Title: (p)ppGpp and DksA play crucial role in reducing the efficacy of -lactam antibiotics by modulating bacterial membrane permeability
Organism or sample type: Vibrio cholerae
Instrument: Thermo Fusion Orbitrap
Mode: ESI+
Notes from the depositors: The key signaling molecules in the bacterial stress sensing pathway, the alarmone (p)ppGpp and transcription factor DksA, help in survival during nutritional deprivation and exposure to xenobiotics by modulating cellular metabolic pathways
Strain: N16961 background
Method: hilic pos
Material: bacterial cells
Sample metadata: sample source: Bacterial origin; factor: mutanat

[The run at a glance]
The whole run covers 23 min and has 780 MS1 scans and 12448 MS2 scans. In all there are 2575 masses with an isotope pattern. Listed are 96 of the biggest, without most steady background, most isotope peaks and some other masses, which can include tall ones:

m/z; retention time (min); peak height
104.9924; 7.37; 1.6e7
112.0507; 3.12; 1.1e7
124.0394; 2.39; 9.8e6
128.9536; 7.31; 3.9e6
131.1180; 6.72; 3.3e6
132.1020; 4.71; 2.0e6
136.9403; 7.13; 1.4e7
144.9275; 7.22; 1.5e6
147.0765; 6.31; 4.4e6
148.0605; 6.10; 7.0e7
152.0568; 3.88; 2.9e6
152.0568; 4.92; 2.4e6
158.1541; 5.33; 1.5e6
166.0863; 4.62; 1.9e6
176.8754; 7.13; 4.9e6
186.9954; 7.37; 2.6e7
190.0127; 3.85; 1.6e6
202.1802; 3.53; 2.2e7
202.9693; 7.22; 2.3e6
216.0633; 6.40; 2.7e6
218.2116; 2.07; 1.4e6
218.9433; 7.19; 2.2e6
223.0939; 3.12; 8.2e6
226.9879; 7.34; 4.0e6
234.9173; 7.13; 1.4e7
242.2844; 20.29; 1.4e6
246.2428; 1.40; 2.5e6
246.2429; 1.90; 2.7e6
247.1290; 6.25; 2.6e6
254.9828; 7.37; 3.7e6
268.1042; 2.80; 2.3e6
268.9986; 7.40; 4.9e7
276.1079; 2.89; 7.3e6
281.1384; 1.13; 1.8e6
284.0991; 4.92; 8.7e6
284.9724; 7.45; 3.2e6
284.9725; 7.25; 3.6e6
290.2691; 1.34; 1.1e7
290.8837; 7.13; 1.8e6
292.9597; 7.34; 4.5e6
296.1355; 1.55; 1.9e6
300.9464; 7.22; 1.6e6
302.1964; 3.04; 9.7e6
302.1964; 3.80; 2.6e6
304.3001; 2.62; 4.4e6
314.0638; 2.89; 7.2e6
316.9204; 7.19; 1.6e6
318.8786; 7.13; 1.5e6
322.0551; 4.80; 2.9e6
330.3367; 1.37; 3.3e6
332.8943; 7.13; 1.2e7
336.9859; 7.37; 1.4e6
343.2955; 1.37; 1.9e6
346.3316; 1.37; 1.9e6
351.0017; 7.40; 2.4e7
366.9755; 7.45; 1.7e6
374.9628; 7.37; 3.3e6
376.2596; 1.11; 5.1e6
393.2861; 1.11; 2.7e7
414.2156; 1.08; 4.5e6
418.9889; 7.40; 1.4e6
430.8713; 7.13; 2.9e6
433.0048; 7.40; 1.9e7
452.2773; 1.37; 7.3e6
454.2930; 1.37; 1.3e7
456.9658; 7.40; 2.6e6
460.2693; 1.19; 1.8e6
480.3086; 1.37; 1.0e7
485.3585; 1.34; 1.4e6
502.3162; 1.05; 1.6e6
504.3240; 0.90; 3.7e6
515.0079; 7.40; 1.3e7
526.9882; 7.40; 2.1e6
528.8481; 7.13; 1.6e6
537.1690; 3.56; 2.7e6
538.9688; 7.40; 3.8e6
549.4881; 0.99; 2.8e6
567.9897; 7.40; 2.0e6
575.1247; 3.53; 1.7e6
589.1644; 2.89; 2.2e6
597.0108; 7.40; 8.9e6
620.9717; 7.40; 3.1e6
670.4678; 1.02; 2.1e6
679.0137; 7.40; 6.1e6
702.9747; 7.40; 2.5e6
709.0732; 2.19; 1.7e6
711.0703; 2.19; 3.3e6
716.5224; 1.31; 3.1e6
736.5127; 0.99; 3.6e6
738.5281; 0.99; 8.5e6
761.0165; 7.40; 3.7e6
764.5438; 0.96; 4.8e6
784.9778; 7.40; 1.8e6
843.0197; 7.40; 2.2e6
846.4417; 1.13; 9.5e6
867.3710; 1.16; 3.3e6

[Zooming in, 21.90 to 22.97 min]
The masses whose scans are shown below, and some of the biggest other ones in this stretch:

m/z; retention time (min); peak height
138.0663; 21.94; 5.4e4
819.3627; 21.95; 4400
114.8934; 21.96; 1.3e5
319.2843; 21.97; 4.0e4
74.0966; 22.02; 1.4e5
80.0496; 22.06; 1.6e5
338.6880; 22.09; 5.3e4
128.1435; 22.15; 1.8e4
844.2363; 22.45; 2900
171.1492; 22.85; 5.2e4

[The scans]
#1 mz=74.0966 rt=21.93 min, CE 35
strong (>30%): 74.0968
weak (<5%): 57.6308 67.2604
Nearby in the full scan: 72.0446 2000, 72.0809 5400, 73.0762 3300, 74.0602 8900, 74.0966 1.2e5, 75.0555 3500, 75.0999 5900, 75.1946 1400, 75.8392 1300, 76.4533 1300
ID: The ion is C4H12N+. This scan alone may not settle the call.

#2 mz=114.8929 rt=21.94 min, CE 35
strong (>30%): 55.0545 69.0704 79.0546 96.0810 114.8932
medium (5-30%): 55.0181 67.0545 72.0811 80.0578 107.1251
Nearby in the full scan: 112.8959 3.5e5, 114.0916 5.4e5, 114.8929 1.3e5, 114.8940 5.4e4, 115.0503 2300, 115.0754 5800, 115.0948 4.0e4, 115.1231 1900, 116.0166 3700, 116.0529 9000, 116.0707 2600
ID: No confident match or formula.

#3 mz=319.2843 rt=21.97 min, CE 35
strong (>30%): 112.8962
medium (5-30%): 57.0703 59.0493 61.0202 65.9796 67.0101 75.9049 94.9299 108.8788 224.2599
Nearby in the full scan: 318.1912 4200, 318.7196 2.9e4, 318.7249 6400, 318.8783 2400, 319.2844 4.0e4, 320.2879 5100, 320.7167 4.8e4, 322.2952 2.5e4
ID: Unknown.

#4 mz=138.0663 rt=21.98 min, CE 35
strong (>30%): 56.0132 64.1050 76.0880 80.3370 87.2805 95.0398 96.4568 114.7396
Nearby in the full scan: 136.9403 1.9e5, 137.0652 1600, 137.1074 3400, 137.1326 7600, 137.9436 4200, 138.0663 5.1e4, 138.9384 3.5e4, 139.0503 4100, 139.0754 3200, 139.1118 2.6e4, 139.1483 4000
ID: Tentative composition C6H8N3O+. Some main peaks are unassigned, so the spectrum may be mixed.

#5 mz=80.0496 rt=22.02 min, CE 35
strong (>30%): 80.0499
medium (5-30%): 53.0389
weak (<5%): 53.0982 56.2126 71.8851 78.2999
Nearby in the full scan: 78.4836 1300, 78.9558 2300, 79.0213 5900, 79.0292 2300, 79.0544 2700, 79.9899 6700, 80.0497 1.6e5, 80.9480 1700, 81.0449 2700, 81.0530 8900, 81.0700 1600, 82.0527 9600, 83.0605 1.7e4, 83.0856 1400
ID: The ion is C5H6N+. This scan alone may not settle the call. Confidence 0.98.
Annotated peaks:
- m/z 80.0499 C5H6N+ precursor
- m/z 53.0389 C4H5+

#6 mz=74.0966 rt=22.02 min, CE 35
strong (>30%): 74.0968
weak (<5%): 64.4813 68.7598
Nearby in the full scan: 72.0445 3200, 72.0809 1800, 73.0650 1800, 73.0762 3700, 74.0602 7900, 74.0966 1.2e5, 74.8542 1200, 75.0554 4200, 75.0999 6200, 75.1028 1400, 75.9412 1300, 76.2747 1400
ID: The ion is C4H12N+. This scan alone may not settle the call.

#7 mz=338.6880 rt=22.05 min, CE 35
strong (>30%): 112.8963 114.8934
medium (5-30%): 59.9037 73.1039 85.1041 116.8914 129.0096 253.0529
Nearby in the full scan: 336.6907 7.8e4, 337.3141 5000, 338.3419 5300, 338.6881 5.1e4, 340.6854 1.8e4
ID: Likely inorganic or metal-containing ion. This scan alone may not settle the call. Confidence 0.78.

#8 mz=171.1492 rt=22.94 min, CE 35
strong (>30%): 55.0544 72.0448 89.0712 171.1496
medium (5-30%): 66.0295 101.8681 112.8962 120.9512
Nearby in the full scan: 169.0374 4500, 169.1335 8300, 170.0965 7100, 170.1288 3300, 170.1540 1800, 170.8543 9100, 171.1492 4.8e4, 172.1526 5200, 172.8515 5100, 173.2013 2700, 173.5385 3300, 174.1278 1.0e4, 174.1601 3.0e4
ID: C9H19N2O+; most likely C9H18N2O as [M+H]+. No structure assigned. Confidence 0.93.
Annotated peaks:
- m/z 171.1496 C9H19N2O+ precursor
- m/z 89.0712 C3H9N2O+
- m/z 72.0448 C3H6NO+
- m/z 55.0544 C4H7+
Possible structures for C9H18N2O [M+H]+ (probability):
- 3-Cyclohexyl-1,1-dimethylurea, CN(C)C(=O)NC1CCCCC1 (25%)
- none of these (75%)

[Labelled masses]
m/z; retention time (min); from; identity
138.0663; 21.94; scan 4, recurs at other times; tentatively C6H8N3O+ (the spectrum may be mixed) (perhaps background, or a peak's tail)
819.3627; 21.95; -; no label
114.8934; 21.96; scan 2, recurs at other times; no label (perhaps background, or a peak's tail)
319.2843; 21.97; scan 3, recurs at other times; no label (perhaps background, or a peak's tail)
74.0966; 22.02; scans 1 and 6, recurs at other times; probably C4H12N+ (perhaps background, or a peak's tail)
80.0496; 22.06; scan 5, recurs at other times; probably C5H6N+ (perhaps background, or a peak's tail)
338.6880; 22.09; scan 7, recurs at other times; probably an inorganic or metal-containing ion (perhaps background, or a peak's tail)
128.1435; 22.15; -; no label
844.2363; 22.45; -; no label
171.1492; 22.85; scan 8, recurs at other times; probably C9H18N2O [M+H]+ (perhaps background, or a peak's tail)